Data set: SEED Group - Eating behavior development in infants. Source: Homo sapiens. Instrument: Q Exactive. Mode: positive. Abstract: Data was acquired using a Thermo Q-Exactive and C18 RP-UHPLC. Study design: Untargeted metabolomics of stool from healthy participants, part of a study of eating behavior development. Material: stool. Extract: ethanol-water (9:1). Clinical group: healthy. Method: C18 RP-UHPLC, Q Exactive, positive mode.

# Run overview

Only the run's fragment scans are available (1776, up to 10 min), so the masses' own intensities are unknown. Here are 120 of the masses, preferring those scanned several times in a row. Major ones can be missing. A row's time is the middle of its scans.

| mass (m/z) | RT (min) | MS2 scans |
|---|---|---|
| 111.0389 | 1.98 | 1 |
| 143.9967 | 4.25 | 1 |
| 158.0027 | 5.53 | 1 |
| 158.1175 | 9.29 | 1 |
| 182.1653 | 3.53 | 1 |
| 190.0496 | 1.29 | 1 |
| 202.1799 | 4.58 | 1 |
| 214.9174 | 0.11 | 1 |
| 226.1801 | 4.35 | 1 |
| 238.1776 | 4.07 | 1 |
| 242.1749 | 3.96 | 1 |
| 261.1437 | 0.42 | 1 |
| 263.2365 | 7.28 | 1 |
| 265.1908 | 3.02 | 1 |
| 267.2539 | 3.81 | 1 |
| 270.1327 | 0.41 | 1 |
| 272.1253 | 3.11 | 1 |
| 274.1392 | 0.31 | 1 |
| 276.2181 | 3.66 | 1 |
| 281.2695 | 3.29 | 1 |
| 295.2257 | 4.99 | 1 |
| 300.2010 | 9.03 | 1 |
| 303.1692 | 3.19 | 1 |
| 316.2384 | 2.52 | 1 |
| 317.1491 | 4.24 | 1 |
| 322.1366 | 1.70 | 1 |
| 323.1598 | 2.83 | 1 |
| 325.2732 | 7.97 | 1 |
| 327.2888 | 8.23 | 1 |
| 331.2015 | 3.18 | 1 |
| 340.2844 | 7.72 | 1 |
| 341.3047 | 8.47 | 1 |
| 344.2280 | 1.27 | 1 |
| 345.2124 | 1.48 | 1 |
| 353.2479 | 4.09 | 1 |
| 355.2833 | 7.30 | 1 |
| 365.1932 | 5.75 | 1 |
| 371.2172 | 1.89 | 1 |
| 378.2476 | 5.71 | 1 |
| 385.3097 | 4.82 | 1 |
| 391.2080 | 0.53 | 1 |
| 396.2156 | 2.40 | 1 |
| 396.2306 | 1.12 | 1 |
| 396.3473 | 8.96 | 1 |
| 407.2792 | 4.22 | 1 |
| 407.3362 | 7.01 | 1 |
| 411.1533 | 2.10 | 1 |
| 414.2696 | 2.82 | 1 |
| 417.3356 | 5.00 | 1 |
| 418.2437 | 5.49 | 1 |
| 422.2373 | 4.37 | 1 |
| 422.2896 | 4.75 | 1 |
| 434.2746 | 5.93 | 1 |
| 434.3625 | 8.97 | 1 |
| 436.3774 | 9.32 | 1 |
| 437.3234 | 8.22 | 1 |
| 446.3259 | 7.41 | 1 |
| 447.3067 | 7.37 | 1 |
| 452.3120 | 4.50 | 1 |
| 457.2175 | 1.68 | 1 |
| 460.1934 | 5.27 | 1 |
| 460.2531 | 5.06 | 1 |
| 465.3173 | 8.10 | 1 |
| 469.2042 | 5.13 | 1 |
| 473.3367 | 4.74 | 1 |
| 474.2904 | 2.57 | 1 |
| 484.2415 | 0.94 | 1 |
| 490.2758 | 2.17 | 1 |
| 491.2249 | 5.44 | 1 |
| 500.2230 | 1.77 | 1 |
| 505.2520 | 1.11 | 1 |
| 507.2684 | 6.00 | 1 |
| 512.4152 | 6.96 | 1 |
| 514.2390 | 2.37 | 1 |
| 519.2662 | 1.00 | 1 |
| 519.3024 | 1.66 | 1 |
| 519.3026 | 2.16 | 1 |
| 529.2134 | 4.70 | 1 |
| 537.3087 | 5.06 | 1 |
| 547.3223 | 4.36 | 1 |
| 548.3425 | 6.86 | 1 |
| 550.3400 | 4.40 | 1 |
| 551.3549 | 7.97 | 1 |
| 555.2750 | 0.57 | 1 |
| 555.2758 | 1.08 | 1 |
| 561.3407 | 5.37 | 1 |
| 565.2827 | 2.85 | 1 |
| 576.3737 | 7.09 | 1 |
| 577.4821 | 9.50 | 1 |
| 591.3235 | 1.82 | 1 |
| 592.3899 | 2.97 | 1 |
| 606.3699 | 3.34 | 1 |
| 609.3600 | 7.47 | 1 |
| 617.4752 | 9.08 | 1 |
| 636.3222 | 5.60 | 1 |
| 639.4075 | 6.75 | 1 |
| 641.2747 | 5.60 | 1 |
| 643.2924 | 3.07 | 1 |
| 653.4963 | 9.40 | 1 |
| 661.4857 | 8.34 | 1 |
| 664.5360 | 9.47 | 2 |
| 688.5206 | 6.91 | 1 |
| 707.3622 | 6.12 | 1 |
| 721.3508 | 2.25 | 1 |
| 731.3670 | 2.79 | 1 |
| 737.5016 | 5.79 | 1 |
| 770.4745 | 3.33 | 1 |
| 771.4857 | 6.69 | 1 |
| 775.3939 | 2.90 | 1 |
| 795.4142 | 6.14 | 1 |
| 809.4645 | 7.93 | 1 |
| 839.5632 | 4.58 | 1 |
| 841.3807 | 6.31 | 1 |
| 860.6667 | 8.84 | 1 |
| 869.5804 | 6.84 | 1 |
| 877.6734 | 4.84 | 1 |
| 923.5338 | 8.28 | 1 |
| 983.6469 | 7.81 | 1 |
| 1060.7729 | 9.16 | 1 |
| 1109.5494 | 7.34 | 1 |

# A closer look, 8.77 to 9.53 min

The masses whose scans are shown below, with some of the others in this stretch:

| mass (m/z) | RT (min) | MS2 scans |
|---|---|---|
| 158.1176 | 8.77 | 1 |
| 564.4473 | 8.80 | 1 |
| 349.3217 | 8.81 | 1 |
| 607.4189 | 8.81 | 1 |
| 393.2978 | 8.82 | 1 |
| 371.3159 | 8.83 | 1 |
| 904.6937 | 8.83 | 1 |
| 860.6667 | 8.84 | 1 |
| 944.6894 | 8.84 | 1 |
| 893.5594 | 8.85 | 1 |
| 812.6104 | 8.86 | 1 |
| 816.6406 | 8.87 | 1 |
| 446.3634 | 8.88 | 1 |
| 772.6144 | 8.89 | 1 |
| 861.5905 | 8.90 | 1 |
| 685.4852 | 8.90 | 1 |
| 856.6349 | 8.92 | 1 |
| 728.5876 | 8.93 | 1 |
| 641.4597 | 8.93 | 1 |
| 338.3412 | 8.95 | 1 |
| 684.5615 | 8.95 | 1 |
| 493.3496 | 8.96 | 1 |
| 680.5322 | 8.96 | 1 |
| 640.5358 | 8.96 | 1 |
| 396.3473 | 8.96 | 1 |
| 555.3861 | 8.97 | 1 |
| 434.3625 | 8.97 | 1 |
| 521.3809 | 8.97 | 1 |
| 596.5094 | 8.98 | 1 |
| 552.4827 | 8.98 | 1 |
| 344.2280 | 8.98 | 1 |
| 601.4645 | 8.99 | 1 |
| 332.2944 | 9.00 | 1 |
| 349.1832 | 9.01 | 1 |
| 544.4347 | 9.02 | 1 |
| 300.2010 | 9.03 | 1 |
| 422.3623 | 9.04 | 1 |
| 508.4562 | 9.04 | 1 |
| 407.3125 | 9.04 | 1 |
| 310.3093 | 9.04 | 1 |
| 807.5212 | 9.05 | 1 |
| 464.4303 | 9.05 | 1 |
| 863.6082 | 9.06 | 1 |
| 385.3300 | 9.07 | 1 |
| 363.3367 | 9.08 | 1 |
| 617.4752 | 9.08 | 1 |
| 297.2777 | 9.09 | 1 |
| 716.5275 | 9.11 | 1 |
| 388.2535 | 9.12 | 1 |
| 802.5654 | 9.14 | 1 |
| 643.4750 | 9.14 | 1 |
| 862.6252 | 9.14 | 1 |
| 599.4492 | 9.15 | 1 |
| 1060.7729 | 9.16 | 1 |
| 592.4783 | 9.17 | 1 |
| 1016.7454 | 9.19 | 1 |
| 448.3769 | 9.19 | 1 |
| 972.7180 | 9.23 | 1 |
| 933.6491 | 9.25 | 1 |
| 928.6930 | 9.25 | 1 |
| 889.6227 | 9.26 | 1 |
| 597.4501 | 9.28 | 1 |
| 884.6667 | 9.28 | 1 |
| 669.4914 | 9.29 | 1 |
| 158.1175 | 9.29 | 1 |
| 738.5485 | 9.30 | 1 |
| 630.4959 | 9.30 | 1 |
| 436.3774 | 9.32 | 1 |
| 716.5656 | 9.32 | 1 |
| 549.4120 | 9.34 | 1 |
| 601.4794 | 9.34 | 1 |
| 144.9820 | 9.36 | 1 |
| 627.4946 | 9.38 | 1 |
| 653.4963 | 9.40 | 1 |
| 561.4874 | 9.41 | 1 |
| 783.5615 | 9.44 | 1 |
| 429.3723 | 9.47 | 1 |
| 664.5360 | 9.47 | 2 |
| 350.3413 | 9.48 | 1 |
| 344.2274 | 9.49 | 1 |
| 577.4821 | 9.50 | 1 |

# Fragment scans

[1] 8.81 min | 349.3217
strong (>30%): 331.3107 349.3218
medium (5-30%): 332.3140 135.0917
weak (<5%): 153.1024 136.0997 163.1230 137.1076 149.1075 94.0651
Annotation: Likely formula C22H40N2O ([M+H]+, ion C22H41N2O+).
Peak formulas, by exact mass: 135.0917 = C8H11N2+; 153.1024 = C8H13N2O+; 331.3107 = C22H39N2+ (H2O lost); 349.3218 = C22H41N2O+ (precursor)

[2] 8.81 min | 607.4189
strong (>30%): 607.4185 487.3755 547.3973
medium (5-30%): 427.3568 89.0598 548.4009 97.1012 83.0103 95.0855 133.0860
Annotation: Likely formula C33H60O8 ([M+Na]+, ion C33H60NaO8+).
Peak formulas, by exact mass: 83.0103 = C2H4NaO2+; 95.0855 = C7H11+; 97.1012 = C7H13+; 427.3568 = C27H48NaO2+; 487.3755 = C29H52NaO4+; 547.3973 = C31H56NaO6+ (C2H4O2 lost); 607.4185 = C33H60NaO8+ (precursor)

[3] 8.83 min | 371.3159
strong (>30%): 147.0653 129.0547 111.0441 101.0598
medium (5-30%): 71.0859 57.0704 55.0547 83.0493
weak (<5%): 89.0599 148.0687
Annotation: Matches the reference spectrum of Di(2-ethylhexyl) adipate. Formula C22H42O4, ion [M+H]+, structure CCCCC(CC)COC(=O)CCCCC(=O)OCC(CC)CCCC.
Peak formulas, by exact mass: 55.0547 = C4H7+; 57.0704 = C4H9+ from *CCCC; 71.0859 = C5H11+; 83.0493 = C5H7O+; 101.0598 = C5H9O2+; 111.0441 = C6H7O2+; 129.0547 = C6H9O3+; 147.0653 = C6H11O4+

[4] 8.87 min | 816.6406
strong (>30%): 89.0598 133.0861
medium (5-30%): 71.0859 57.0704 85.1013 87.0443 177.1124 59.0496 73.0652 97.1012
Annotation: Likely formula C42H86O13 ([M+NH4]+, ion C42H90NO13+). Class: Organooxygen compounds.
Peak formulas, by exact mass: 57.0704 = C4H9+; 59.0496 = C3H7O+; 71.0859 = C5H11+; 73.0652 = C4H9O+; 85.1013 = C6H13+; 87.0443 = C4H7O2+; 89.0598 = C4H9O2+; 97.1012 = C7H13+; 133.0861 = C6H13O3+; 177.1124 = C8H17O4+
Ranked candidates for C42H86O13 [M+NH4]+: CCCCCCCCCCCCCCCCCCOCCOCCOCCOCCOCCOCCOCCOCCOCCOCCOCCOCCO, p=49%; something else, p=51%

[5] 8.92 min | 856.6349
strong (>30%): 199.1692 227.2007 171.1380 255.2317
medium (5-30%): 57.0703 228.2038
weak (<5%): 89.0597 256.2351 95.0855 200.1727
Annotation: Likely formula C44H86O14 ([M+NH4]+, ion C44H90NO14+).
Peak formulas, by exact mass: 57.0703 = C4H9+; 89.0597 = C4H9O2+; 95.0855 = C7H11+; 171.1380 = C10H19O2+; 199.1692 = C12H23O2+; 227.2007 = C14H27O2+; 255.2317 = C16H31O2+
Ranked candidates for C44H86O14 [M+NH4]+: CCCCCCCCCCCC(=O)OCCOCCOCCOCCOCCOCCOCCOCCOCCOCCOCCOC(=O)CCCCCCCCC, p=25%; CCCCCCCCCCCCCC(=O)OCCOCCOCCOCCOCCOCCOCCOCCOCCOCCOCCOC(=O)CCCCCCC (in silico), p=16%; something else, p=59%

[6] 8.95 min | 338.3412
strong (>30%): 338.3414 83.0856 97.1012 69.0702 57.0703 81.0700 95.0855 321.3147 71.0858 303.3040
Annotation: Lipid FA 22:1 amide (C22H43NO, [M+H]+), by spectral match.
Peak formulas, by exact mass: 57.0703 = C4H9+; 69.0702 = C5H9+; 71.0858 = C5H11+; 81.0700 = C6H9+; 83.0856 = C6H11+; 95.0855 = C7H11+; 97.1012 = C7H13+; 303.3040 = C22H39+ (H2O + NH3 lost); 321.3147 = C22H41O+ (NH3 lost); 338.3414 = C22H44NO+ (precursor)

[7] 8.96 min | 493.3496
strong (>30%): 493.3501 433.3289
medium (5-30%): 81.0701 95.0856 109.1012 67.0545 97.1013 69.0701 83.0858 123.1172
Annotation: Likely formula C27H50O6 ([M+Na]+, ion C27H50NaO6+).
Peak formulas, by exact mass: 67.0545 = C5H7+; 69.0701 = C5H9+; 81.0701 = C6H9+; 83.0858 = C6H11+; 95.0856 = C7H11+; 97.1013 = C7H13+; 109.1012 = C8H13+; 123.1172 = C9H15+; 433.3289 = C25H46NaO4+ (C2H4O2 lost); 493.3501 = C27H50NaO6+ (precursor)

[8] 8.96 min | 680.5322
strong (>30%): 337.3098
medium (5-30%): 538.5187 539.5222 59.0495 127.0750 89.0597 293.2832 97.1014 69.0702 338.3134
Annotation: Ion formula C36H74NO10+; adduct and structure open.
Peak formulas, by exact mass: 59.0495 = C3H7O+; 69.0702 = C5H9+; 97.1014 = C7H13+; 127.0750 = C7H11O2+; 293.2832 = C20H37O+; 337.3098 = C22H41O2+; 538.5187 = C34H68NO3+

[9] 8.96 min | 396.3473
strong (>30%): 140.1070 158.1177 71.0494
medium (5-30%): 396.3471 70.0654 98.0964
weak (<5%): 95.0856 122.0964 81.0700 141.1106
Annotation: Likely formula C24H45NO3 ([M+H]+, ion C24H46NO3+).
Peak formulas, by exact mass: 70.0654 = C4H8N+; 71.0494 = C4H7O+; 95.0856 = C7H11+; 98.0964 = C6H12N+; 122.0964 = C8H12N+; 140.1070 = C8H14NO+; 158.1177 = C8H16NO2+; 396.3471 = C24H46NO3+ (precursor)
Ranked candidates for C24H45NO3 [M+H]+: 4-[(hexadecanoylamino)methyl]cyclohexane-1-carboxylic acid, CCCCCCCCCCCCCCCC(=O)NCC1CCC(C(=O)O)CC1, p=20%; something else, p=80%

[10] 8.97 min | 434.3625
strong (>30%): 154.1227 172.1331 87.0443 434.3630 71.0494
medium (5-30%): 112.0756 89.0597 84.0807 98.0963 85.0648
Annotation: Likely formula C27H47NO3 ([M+H]+, ion C27H48NO3+).
Peak formulas, by exact mass: 71.0494 = C4H7O+; 84.0807 = C5H10N+; 85.0648 = C5H9O+; 87.0443 = C4H7O2+; 98.0963 = C6H12N+; 112.0756 = C6H10NO+; 154.1227 = C9H16NO+; 172.1331 = C9H18NO2+; 434.3630 = C27H48NO3+ (precursor)

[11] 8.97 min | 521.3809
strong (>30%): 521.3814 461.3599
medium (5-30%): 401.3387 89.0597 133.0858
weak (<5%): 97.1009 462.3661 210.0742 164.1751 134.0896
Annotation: Likely formula C29H54O6 ([M+Na]+, ion C29H54NaO6+).
Peak formulas, by exact mass: 97.1009 = C7H13+; 401.3387 = C25H46NaO2+; 461.3599 = C27H50NaO4+ (C2H4O2 lost); 521.3814 = C29H54NaO6+ (precursor)

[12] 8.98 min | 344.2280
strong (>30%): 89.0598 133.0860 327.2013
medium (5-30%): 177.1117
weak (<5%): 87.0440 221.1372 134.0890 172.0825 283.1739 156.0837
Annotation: heptaethylene glycol, OCCOCCOCCOCCOCCOCCOCCO; C14H30O8, [M+NH4]+. No standard was run.
Peak formulas, by exact mass: 89.0598 = C4H9O2+ from *CCOCCO; 133.0860 = C6H13O3+ from *CCOCCOCCO; 177.1117 = C8H17O4+ from *CCOCCOCCOCCO; 327.2013 = C14H31O8+ (NH3 lost)
Ranked candidates for C14H30O8 [M+NH4]+: heptaethylene glycol, OCCOCCOCCOCCOCCOCCOCCO, p=96%; something else, p=4%

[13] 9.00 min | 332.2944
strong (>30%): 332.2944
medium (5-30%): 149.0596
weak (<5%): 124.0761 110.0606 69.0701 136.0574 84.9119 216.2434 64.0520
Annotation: Low-mass fragments fit 124.0761 C7H10NO+, 110.0606 C6H8NO+, 69.0701 C5H9+.

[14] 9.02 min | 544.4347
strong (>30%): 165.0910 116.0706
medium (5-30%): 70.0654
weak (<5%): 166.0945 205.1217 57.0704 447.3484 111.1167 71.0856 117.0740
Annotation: Ion formula C34H58NO4+; adduct and structure open. Class: Prenol lipids.
Peak formulas, by exact mass: 70.0654 = C4H8N+; 116.0706 = C5H10NO2+; 165.0910 = C10H13O2+

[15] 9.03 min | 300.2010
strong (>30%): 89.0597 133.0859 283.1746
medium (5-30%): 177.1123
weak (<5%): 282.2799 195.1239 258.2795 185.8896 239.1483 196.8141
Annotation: Hexaethylene glycol, OCCOCCOCCOCCOCCOCCO; C12H26O7, [M+NH4]+. No standard was run. Class: Organooxygen compounds.
Peak formulas, by exact mass: 89.0597 = C4H9O2+ from *CCOCCO; 133.0859 = C6H13O3+ from *CCOCCOCCO; 283.1746 = C12H27O7+ (NH3 lost)
Ranked candidates for C12H26O7 [M+NH4]+: Hexaethylene glycol, OCCOCCOCCOCCOCCOCCO, p=94%; something else, p=6%

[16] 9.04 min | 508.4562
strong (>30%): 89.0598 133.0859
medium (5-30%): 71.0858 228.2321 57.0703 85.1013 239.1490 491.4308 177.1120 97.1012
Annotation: Ion formula C28H62NO6+; adduct and structure open. Class: Organooxygen compounds.
Peak formulas, by exact mass: 57.0703 = C4H9+; 71.0858 = C5H11+; 85.1013 = C6H13+; 97.1012 = C7H13+; 228.2321 = C14H30NO+; 239.1490 = C10H23O6+; 491.4308 = C28H59O6+ (NH3 lost)

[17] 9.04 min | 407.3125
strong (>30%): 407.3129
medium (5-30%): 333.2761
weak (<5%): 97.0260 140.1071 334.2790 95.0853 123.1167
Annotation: Best ion formula, uncertain: C23H44NaO4+.
Peak formulas, by exact mass: 95.0853 = C7H11+; 97.0260 = C3H6NaO2+; 123.1167 = C9H15+; 333.2761 = C20H38NaO2+ (C3H6O2 lost); 407.3129 = C23H44NaO4+ (precursor)
Ranked candidates for C23H44O4 [M+Na]+: diethyl 2-hexadecylpropanedioate, CCCCCCCCCCCCCCCCC(C(=O)OCC)C(=O)OCC, p=12%; 2-decanoyloxypropyl decanoate, CCCCCCCCCC(=O)OCC(C)OC(=O)CCCCCCCCC, p=5%; something else, p=83%

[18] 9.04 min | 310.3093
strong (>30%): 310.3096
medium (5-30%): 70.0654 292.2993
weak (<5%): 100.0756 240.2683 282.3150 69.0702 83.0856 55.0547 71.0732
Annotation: Best ion formula, uncertain: C20H40NO+.
Peak formulas, by exact mass: 55.0547 = C4H7+; 69.0702 = C5H9+; 70.0654 = C4H8N+; 83.0856 = C6H11+; 100.0756 = C5H10NO+; 240.2683 = C16H34N+ (C4H6O lost); 282.3150 = C19H40N+ (CO lost); 292.2993 = C20H38N+ (H2O lost); 310.3096 = C20H40NO+ (precursor)

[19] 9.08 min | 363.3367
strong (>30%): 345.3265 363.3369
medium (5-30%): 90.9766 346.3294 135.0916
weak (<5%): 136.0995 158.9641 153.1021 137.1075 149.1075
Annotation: Likely formula C23H42N2O ([M+H]+, ion C23H43N2O+).
Peak formulas, by exact mass: 135.0916 = C8H11N2+; 345.3265 = C23H41N2+ (H2O lost); 363.3369 = C23H43N2O+ (precursor)

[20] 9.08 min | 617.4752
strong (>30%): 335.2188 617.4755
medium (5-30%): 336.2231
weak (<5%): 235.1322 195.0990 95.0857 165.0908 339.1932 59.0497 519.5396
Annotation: Likely formula C36H66O6 ([M+Na]+, ion C36H66NaO6+).
Peak formulas, by exact mass: 335.2188 = C18H32NaO4+; 617.4755 = C36H66NaO6+ (precursor)

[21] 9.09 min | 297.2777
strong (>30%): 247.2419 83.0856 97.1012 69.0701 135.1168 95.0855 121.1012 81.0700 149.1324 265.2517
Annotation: Tentatively the lipid FA 18:1 methyl ester (C19H36O2, [M+H]+).
Peak formulas, by exact mass: 69.0701 = C5H9+; 81.0700 = C6H9+; 83.0856 = C6H11+; 95.0855 = C7H11+; 97.1012 = C7H13+; 121.1012 = C9H13+; 135.1168 = C10H15+; 149.1324 = C11H17+; 247.2419 = C18H31+; 265.2517 = C18H33O+ (CH4O lost)

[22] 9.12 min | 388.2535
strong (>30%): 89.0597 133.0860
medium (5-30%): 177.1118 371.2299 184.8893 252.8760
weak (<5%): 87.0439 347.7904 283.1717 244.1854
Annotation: Octaethylene glycol, OCCOCCOCCOCCOCCOCCOCCOCCO; C16H34O9, [M+NH4]+. No standard was run.
Peak formulas, by exact mass: 89.0597 = C4H9O2+ from *CCOCCO; 133.0860 = C6H13O3+ from *CCOCCOCCO; 177.1118 = C8H17O4+ from *CCOCCOCCOCCO
Ranked candidates for C16H34O9 [M+NH4]+: Octaethylene glycol, OCCOCCOCCOCCOCCOCCOCCOCCO, p=91%; something else, p=9%

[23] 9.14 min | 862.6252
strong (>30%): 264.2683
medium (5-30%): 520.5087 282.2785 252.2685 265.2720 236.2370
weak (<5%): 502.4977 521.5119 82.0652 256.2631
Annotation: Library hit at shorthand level: Hex2Cer 18:1;O2/16:0 | C46H87NO13 | [M+H]+. Double-bond positions are not determined.
Peak formulas, by exact mass: 82.0652 = C5H8N+; 252.2685 = C17H34N+; 256.2631 = C16H34NO+; 264.2683 = C18H34N+; 282.2785 = C18H36NO+; 502.4977 = C34H64NO+; 520.5087 = C34H66NO2+

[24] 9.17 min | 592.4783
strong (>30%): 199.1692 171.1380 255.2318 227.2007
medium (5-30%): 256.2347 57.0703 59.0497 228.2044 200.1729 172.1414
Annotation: Likely formula C32H62O8 ([M+NH4]+, ion C32H66NO8+).
Peak formulas, by exact mass: 57.0703 = C4H9+; 59.0497 = C3H7O+; 171.1380 = C10H19O2+; 199.1692 = C12H23O2+; 227.2007 = C14H27O2+; 255.2318 = C16H31O2+
Ranked candidates for C32H62O8 [M+NH4]+: CCCCCCCCCCCCCC(=O)OCCOCCOCCOCCOCCOC(=O)CCCCCCC (in silico), p=20%; CCCCCCCCCCCC(=O)OCCOCCOCCOCCOCCOC(=O)CCCCCCCCC, p=4%; something else, p=76%

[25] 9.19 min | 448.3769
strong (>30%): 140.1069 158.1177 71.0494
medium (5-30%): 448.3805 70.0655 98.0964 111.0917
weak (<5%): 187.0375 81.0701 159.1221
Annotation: Best ion formula, uncertain: C28H50NO3+.
Peak formulas, by exact mass: 70.0655 = C4H8N+; 71.0494 = C4H7O+; 98.0964 = C6H12N+; 140.1069 = C8H14NO+; 158.1177 = C8H16NO2+; 448.3805 = C28H50NO3+ (precursor)

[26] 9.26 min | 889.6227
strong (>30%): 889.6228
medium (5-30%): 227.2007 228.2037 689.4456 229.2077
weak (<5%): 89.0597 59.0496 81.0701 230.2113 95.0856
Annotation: [M+Na]+ of C46H90O14; a weak lead is CCCCCCCCCCCC(=O)OCCOCCOCCOCCOCCOCCOCCOCCOCCOCCOCCOC(=O)CCCCCCCCCCC or something close to it.
Peak formulas, by exact mass: 59.0496 = C3H7O+; 81.0701 = C6H9+; 89.0597 = C4H9O2+; 95.0856 = C7H11+; 227.2007 = C14H27O2+; 689.4456 = C34H66NaO12+; 889.6228 = C46H90NaO14+ (precursor)

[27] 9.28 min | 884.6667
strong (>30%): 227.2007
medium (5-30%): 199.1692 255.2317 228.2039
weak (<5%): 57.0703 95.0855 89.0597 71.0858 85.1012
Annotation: Comes out with scan 26, and together they fit one molecule, C46H90O14, as [M+Na]+ there and [M+NH4]+ here. The ion is then C46H94NO14+.
Peak formulas, by exact mass: 199.1692 = C12H23O2+; 227.2007 = C14H27O2+; 255.2317 = C16H31O2+

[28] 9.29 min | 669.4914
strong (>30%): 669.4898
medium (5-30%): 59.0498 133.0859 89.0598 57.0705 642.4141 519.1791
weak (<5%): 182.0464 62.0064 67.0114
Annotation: Best ion formula, uncertain: C36H70NaO9+. This ion alone may not settle the call.
Peak formulas, by exact mass: 57.0705 = C4H9+; 59.0498 = C3H7O+; 669.4898 = C36H70NaO9+ (precursor)

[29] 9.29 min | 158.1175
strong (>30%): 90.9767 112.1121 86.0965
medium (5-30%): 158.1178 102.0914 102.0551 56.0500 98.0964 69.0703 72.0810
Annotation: Likely formula C8H15NO2 ([M+H]+, ion C8H16NO2+).
Peak formulas, by exact mass: 56.0500 = C3H6N+; 69.0703 = C5H9+ (C3H7NO2 lost); 72.0810 = C4H10N+ (C4H6O2 lost); 86.0965 = C5H12N+ (C3H4O2 lost); 98.0964 = C6H12N+ (C2H4O2 lost); 102.0551 = C4H8NO2+ (C4H8 lost); 102.0914 = C5H12NO+ (C3H4O lost); 112.1121 = C7H14N+ (CH2O2 lost); 158.1178 = C8H16NO2+ (precursor)
Ranked candidates for C8H15NO2 [M+H]+: 2-(ethenylamino)-4-methylpentanoic acid, C=CNC(CC(C)C)C(=O)O, p=7%; 2-methyl-4-(2-methylpropyl)-1,3-oxazolidin-5-one, CC(C)CC1NC(C)OC1=O, p=7%; something else, p=86%

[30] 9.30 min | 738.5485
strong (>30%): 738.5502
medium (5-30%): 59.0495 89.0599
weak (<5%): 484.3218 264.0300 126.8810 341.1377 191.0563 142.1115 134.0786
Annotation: Tentatively the lipid HexCer 34:1;O3 (C40H77NO9, [M+Na]+). This ion alone may not settle the call.
Peak formulas, by exact mass: 59.0495 = C3H7O+; 738.5502 = C40H77NNaO9+ (precursor)

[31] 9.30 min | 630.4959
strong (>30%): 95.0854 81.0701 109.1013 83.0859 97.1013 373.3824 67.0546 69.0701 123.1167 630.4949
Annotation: Best ion formula, uncertain: C35H68NO8+. This ion alone may not settle the call.
Peak formulas, by exact mass: 67.0546 = C5H7+; 69.0701 = C5H9+; 81.0701 = C6H9+; 83.0859 = C6H11+; 95.0854 = C7H11+; 97.1013 = C7H13+; 109.1013 = C8H13+; 123.1167 = C9H15+; 373.3824 = C27H49+; 630.4949 = C35H68NO8+ (precursor)

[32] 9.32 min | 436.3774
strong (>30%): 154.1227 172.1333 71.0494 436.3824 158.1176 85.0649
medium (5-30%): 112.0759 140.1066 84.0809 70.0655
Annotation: Best ion formula, uncertain: C27H50NO3+.
Peak formulas, by exact mass: 70.0655 = C4H8N+; 71.0494 = C4H7O+; 84.0809 = C5H10N+; 85.0649 = C5H9O+; 112.0759 = C6H10NO+; 140.1066 = C8H14NO+; 154.1227 = C9H16NO+; 158.1176 = C8H16NO2+; 172.1333 = C9H18NO2+; 436.3824 = C27H50NO3+ (precursor)

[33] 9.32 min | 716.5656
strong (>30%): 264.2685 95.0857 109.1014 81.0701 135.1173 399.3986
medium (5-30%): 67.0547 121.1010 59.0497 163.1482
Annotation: Appears at about the same time as scan 30, and together they fit one molecule, C40H77NO9, as [M+Na]+ there and [M+H]+ here. Tentatively the lipid HexCer 34:1;O3 (C40H77NO9, [M+H]+).
Peak formulas, by exact mass: 59.0497 = C3H7O+; 67.0547 = C5H7+; 81.0701 = C6H9+; 95.0857 = C7H11+; 109.1014 = C8H13+; 121.1010 = C9H13+; 135.1173 = C10H15+; 163.1482 = C12H19+; 264.2685 = C18H34N+

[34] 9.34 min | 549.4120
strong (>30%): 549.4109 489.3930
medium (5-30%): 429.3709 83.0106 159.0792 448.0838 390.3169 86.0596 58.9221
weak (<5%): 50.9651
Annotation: Best ion formula, uncertain: C31H58NaO6+. A better scan would help confirm this.
Peak formulas, by exact mass: 83.0106 = C2H4NaO2+; 549.4109 = C31H58NaO6+ (precursor)

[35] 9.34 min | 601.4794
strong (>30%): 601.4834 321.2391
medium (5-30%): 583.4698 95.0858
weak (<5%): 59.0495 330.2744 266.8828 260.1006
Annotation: Best ion formula, uncertain: C36H66NaO5+.
Peak formulas, by exact mass: 59.0495 = C3H7O+; 95.0858 = C7H11+; 321.2391 = C18H34NaO3+; 583.4698 = C36H64NaO4+ (H2O lost); 601.4834 = C36H66NaO5+ (precursor)
Ranked candidates for C36H66O5 [M+Na]+: CCCCOC(C=CCCCCCCCCCCC=O)OC(C=CCCCCCCCCCCC=O)OCCCC, p=6%; 12-hexoxy-12-(1-hexoxy-12-oxododec-2-enoxy)dodec-10-enal, CCCCCCOC(C=CCCCCCCCCC=O)OC(C=CCCCCCCCCC=O)OCCCCCC, p=3%; CCCCCCC(CC=CCCCCCCCC(=O)O)OC(CC=CCCCCCCCC(=O)O)CCCCCC, p=3%; something else, p=88%

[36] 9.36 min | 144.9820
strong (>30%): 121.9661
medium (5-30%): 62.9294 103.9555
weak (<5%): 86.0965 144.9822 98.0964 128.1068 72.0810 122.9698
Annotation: Likely inorganic or metal-containing ion.

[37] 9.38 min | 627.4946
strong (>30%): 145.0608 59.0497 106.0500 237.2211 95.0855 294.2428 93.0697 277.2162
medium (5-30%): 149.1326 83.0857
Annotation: Likely formula C35H66N2O7 ([M+H]+, ion C35H67N2O7+). A better scan would help confirm this.
Peak formulas, by exact mass: 59.0497 = C3H7O+; 83.0857 = C6H11+; 93.0697 = C7H9+; 95.0855 = C7H11+; 106.0500 = C3H8NO3+; 145.0608 = C5H9N2O3+; 149.1326 = C11H17+; 237.2211 = C16H29O+; 277.2162 = C18H29O2+; 294.2428 = C18H32NO2+

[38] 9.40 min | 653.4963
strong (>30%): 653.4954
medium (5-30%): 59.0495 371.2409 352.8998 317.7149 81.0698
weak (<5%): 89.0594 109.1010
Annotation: Tentative formulas, best first: C38H69O8+, score 0.58. If right, neutral C38H68O8, [M+H]+. Assuming C38H69O8+: assigned product ions: 371.2409 C20H35O6+, 109.1010 C8H13+, 81.0698 C6H9+, 59.0495 C3H7O+.

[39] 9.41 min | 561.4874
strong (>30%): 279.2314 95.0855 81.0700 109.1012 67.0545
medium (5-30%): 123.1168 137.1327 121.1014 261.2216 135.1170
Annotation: Ion formula C36H65O4+; adduct and structure open. Class: Fatty Acyls.
Peak formulas, by exact mass: 67.0545 = C5H7+; 81.0700 = C6H9+; 95.0855 = C7H11+; 109.1012 = C8H13+; 121.1014 = C9H13+; 123.1168 = C9H15+; 135.1170 = C10H15+; 137.1327 = C10H17+; 261.2216 = C18H29O+; 279.2314 = C18H31O2+

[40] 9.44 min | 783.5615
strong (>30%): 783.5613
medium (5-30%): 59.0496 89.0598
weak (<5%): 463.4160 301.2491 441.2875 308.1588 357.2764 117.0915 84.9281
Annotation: Low-mass fragments fit 117.0915 C6H13O2+, 89.0598 C4H9O2+, 59.0496 C3H7O+. Possible markers: 89.0598 (polyethylene glycol unit).

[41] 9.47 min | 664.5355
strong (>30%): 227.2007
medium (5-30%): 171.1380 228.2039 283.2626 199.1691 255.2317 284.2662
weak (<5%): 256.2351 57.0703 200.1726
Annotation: [M+NH4]+ of C36H70O9; a weak lead is CCCCCCCCCCCCCCCC(=O)OCCOCCOCCOCCOCCOCCOC(=O)CCCCCCC or something close to it.
Peak formulas, by exact mass: 171.1380 = C10H19O2+; 199.1691 = C12H23O2+; 227.2007 = C14H27O2+; 255.2317 = C16H31O2+; 283.2626 = C18H35O2+
Ranked candidates for C36H70O9 [M+NH4]+: CCCCCCCCCCCCCCCC(=O)OCCOCCOCCOCCOCCOCCOC(=O)CCCCCCC, p=29%; CCCCCCCCCCCC(=O)OCCOCCOCCOCCOCCOCCOC(=O)CCCCCCCCCCC, p=28%; CCCCCCCCCCCCCC(=O)OCCOCCOCCOCCOCCOCCOC(=O)CCCCCCCCC (in silico), p=4%; something else, p=39%

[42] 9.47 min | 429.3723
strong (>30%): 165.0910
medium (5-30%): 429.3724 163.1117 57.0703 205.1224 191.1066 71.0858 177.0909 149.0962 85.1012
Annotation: Ion formula C29H49O2+; adduct and structure open.
Peak formulas, by exact mass: 57.0703 = C4H9+; 71.0858 = C5H11+; 85.1012 = C6H13+; 149.0962 = C10H13O+; 163.1117 = C11H15O+; 165.0910 = C10H13O2+; 177.0909 = C11H13O2+; 191.1066 = C12H15O2+; 205.1224 = C13H17O2+; 429.3724 = C29H49O2+ (precursor)

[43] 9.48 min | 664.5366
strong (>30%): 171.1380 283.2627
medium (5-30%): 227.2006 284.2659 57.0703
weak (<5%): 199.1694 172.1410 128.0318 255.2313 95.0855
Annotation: [M+NH4]+ of C36H70O9; a weak lead is CCCCCCCCCCCCCCCC(=O)OCCOCCOCCOCCOCCOCCOC(=O)CCCCCCC or something close to it.
Peak formulas, by exact mass: 57.0703 = C4H9+; 171.1380 = C10H19O2+; 199.1694 = C12H23O2+; 227.2006 = C14H27O2+; 255.2313 = C16H31O2+; 283.2627 = C18H35O2+
Ranked candidates for C36H70O9 [M+NH4]+: CCCCCCCCCCCCCCCC(=O)OCCOCCOCCOCCOCCOCCOC(=O)CCCCCCC, p=29%; CCCCCCCCCCCC(=O)OCCOCCOCCOCCOCCOCCOC(=O)CCCCCCCCCCC, p=28%; CCCCCCCCCCCCCC(=O)OCCOCCOCCOCCOCCOCCOC(=O)CCCCCCCCC (in silico), p=4%; something else, p=39%

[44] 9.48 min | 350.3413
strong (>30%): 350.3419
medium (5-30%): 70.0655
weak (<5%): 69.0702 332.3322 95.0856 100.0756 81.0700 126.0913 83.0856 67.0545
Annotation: Likely formula C23H43NO ([M+H]+, ion C23H44NO+).
Peak formulas, by exact mass: 67.0545 = C5H7+; 69.0702 = C5H9+; 70.0655 = C4H8N+; 81.0700 = C6H9+; 83.0856 = C6H11+; 95.0856 = C7H11+; 100.0756 = C5H10NO+; 126.0913 = C7H12NO+; 332.3322 = C23H42N+ (H2O lost); 350.3419 = C23H44NO+ (precursor)

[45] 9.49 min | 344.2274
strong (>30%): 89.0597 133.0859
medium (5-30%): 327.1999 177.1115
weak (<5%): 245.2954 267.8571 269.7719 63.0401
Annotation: heptaethylene glycol, OCCOCCOCCOCCOCCOCCOCCO; C14H30O8, [M+NH4]+. No standard was run.
Peak formulas, by exact mass: 89.0597 = C4H9O2+ from *CCOCCO; 133.0859 = C6H13O3+ from *CCOCCOCCO; 177.1115 = C8H17O4+ from *CCOCCOCCOCCO; 327.1999 = C14H31O8+ (NH3 lost)
Ranked candidates for C14H30O8 [M+NH4]+: heptaethylene glycol, OCCOCCOCCOCCOCCOCCOCCO, p=95%; something else, p=5%

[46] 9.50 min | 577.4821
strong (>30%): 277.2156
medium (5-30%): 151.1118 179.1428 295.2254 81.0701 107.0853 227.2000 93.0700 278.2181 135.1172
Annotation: Best ion formula, uncertain: C36H65O5+.
Peak formulas, by exact mass: 81.0701 = C6H9+; 93.0700 = C7H9+; 107.0853 = C8H11+; 135.1172 = C10H15+; 151.1118 = C10H15O+; 179.1428 = C12H19O+; 227.2000 = C14H27O2+; 277.2156 = C18H29O2+; 295.2254 = C18H31O3+

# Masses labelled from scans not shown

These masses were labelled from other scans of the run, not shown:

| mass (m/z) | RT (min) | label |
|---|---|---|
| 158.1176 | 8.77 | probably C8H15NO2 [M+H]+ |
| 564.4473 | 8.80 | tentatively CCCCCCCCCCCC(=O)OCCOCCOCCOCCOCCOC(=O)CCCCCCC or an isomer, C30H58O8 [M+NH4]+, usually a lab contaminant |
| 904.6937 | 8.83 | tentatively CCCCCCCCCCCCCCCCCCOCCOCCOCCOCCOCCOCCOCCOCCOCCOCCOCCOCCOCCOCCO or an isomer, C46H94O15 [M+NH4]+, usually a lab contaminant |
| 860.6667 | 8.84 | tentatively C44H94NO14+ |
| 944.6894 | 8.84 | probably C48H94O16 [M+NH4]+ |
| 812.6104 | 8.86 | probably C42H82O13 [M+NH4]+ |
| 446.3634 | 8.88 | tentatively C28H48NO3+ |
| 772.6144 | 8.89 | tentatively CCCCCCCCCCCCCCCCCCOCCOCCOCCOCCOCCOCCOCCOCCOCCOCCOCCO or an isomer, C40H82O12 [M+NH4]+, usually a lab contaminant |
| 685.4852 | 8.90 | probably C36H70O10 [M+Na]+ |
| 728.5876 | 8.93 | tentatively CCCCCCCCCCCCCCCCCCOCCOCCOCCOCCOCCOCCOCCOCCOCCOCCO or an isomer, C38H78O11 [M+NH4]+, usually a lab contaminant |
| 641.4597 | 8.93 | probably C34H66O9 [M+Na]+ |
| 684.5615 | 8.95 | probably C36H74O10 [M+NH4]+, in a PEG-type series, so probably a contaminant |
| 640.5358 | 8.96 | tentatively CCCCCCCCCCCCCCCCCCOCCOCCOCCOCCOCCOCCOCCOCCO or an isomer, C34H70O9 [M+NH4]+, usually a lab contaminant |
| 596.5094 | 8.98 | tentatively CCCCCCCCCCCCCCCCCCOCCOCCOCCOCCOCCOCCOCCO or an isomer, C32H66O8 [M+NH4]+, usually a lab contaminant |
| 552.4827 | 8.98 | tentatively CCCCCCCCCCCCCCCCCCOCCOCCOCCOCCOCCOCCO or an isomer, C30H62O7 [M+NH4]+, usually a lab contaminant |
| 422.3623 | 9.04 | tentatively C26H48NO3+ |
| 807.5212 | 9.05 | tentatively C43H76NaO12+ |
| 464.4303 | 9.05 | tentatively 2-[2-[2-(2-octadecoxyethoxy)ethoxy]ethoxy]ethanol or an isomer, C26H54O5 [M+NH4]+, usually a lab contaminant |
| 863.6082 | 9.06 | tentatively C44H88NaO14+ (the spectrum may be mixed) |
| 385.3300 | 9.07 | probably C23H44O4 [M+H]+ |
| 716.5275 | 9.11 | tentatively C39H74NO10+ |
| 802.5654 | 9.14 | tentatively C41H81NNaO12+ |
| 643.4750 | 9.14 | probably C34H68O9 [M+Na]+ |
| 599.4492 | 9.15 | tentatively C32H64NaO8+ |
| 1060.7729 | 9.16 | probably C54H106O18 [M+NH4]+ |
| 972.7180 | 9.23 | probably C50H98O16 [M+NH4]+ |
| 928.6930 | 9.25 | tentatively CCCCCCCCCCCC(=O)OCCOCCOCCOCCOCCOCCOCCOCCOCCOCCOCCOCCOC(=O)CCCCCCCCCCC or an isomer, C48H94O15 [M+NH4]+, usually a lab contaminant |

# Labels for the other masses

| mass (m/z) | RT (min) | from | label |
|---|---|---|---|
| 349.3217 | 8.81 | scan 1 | probably C22H40N2O [M+H]+ |
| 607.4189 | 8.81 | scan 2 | probably C33H60O8 [M+Na]+ |
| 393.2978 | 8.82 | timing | probably [M+Na]+ of the molecule that gives 371.3159 (putatively Di(2-ethylhexyl) adipate), usually a lab contaminant |
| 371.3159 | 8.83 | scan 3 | putatively Di(2-ethylhexyl) adipate, C22H42O4 [M+H]+, usually a lab contaminant |
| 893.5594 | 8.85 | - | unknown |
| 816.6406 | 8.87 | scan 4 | probably C42H86O13 [M+NH4]+ |
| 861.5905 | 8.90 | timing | probably [M+Na]+ of the molecule that gives 856.6349 (C44H86O14) |
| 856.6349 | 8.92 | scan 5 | probably C44H86O14 [M+NH4]+ |
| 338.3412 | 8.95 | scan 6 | putatively FA 22:1 amide, C22H43NO [M+H]+, usually a lab contaminant |
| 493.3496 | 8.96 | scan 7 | probably C27H50O6 [M+Na]+ |
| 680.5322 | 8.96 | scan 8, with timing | probably [M+NH4]+ of the molecule that gives 685.4852 (C36H70O10) |
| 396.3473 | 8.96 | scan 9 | probably C24H45NO3 [M+H]+ |
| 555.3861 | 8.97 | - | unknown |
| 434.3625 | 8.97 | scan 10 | probably C27H47NO3 [M+H]+ |
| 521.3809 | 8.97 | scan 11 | probably C29H54O6 [M+Na]+ |
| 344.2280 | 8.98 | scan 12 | heptaethylene glycol, C14H30O8 [M+NH4]+, usually a lab contaminant |
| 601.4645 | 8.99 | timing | probably [M+Na]+ of the molecule that gives 596.5094 (tentatively CCCCCCCCCCCCCCCCCCOCCOCCOCCOCCOCCOCCOCCO or an isomer), usually a lab contaminant |
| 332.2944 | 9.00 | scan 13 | unknown |
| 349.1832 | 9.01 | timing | probably [M+Na]+ of the molecule that gives 344.2280 (heptaethylene glycol), usually a lab contaminant |
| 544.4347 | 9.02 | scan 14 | C34H58NO4+ |
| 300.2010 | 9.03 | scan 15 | Hexaethylene glycol, C12H26O7 [M+NH4]+, usually a lab contaminant |
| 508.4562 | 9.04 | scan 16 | C28H62NO6+, in a PEG-type series, so probably a contaminant |
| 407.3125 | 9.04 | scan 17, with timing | probably [M+Na]+ of the molecule that gives 385.3300 (C23H44O4) |
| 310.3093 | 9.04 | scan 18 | tentatively C20H40NO+ |
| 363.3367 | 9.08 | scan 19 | probably C23H42N2O [M+H]+ |
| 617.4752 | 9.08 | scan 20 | probably C36H66O6 [M+Na]+ |
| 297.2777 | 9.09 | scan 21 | tentatively FA 18:1 methyl ester, C19H36O2 [M+H]+ |
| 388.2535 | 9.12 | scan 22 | Octaethylene glycol, C16H34O9 [M+NH4]+, usually a lab contaminant |
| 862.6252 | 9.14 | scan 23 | putatively Hex2Cer 18:1;O2/16:0, C46H87NO13 [M+H]+ |
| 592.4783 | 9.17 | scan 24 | probably C32H62O8 [M+NH4]+ |
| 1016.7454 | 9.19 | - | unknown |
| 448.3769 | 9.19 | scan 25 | tentatively C28H50NO3+ |
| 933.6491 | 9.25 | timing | probably [M+Na]+ of the molecule that gives 928.6930 (C48H94O15), usually a lab contaminant |
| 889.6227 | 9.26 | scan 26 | tentatively CCCCCCCCCCCC(=O)OCCOCCOCCOCCOCCOCCOCCOCCOCCOCCOCCOC(=O)CCCCCCCCCCC or an isomer, C46H90O14 [M+Na]+, usually a lab contaminant |
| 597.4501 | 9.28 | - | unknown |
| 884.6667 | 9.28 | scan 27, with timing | probably [M+NH4]+ of the molecule that gives 889.6227 (C46H90O14), usually a lab contaminant |
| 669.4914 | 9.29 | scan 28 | tentatively C36H70NaO9+ |
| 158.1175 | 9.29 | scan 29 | probably C8H15NO2 [M+H]+ |
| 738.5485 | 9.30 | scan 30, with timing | probably [M+Na]+ of the molecule that gives 716.5656 (tentatively HexCer 34:1;O3) |
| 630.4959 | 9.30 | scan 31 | tentatively C35H68NO8+ |
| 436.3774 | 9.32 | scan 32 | tentatively C27H50NO3+ |
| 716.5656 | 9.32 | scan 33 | tentatively HexCer 34:1;O3, C40H77NO9 [M+H]+ |
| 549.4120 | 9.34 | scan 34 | tentatively C31H58NaO6+ |
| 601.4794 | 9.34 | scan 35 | tentatively C36H66NaO5+ |
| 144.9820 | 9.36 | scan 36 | probably an inorganic or metal-containing ion |
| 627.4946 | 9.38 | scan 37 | probably C35H66N2O7 [M+H]+ |
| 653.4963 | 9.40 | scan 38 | unknown |
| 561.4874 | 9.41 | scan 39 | C36H65O4+ |
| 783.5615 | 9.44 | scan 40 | unknown |
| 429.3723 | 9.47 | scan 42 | C29H49O2+ |
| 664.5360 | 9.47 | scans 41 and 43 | tentatively CCCCCCCCCCCCCCCC(=O)OCCOCCOCCOCCOCCOCCOC(=O)CCCCCCC or an isomer, C36H70O9 [M+NH4]+, usually a lab contaminant |
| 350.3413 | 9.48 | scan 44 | probably C23H43NO [M+H]+ |
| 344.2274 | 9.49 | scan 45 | heptaethylene glycol, C14H30O8 [M+NH4]+, usually a lab contaminant |
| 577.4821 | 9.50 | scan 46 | tentatively C36H65O5+ |

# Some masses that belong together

- At 8.83 min, 2 masses probably come from one molecule, putatively Di(2-ethylhexyl) adipate (C22H42O4), usually a lab contaminant: 371.3159 [M+H]+ and 393.2978 [M+Na]+.
- At 8.90 min, 2 masses probably come from one molecule, C36H70O10: 685.4852 [M+Na]+ and 680.5322 [M+NH4]+.
- At 8.92 min, 2 masses probably come from one molecule, C44H86O14: 856.6349 [M+NH4]+ and 861.5905 [M+Na]+.
- At 8.98 min, 2 masses probably come from one molecule, tentatively CCCCCCCCCCCCCCCCCCOCCOCCOCCOCCOCCOCCOCCO or an isomer (C32H66O8), usually a lab contaminant: 596.5094 [M+NH4]+ and 601.4645 [M+Na]+.
- At 8.98 min, 2 masses probably come from one molecule, heptaethylene glycol (C14H30O8), usually a lab contaminant: 344.2280 [M+NH4]+ and 349.1832 [M+Na]+.
- At 9.07 min, 2 masses probably come from one molecule, C23H44O4: 385.3300 [M+H]+ and 407.3125 [M+Na]+.
- At 9.25 min, 2 masses probably come from one molecule, tentatively CCCCCCCCCCCC(=O)OCCOCCOCCOCCOCCOCCOCCOCCOCCOCCOCCOCCOC(=O)CCCCCCCCCCC or an isomer (C48H94O15), usually a lab contaminant: 928.6930 [M+NH4]+ and 933.6491 [M+Na]+.
- At 9.26 min, 2 masses probably come from one molecule, tentatively CCCCCCCCCCCC(=O)OCCOCCOCCOCCOCCOCCOCCOCCOCCOCCOCCOC(=O)CCCCCCCCCCC or an isomer (C46H90O14), usually a lab contaminant: 889.6227 [M+Na]+ and 884.6667 [M+NH4]+.
- At 9.32 min, 2 masses probably come from one molecule, tentatively HexCer 34:1;O3 (C40H77NO9): 716.5656 [M+H]+ and 738.5485 [M+Na]+.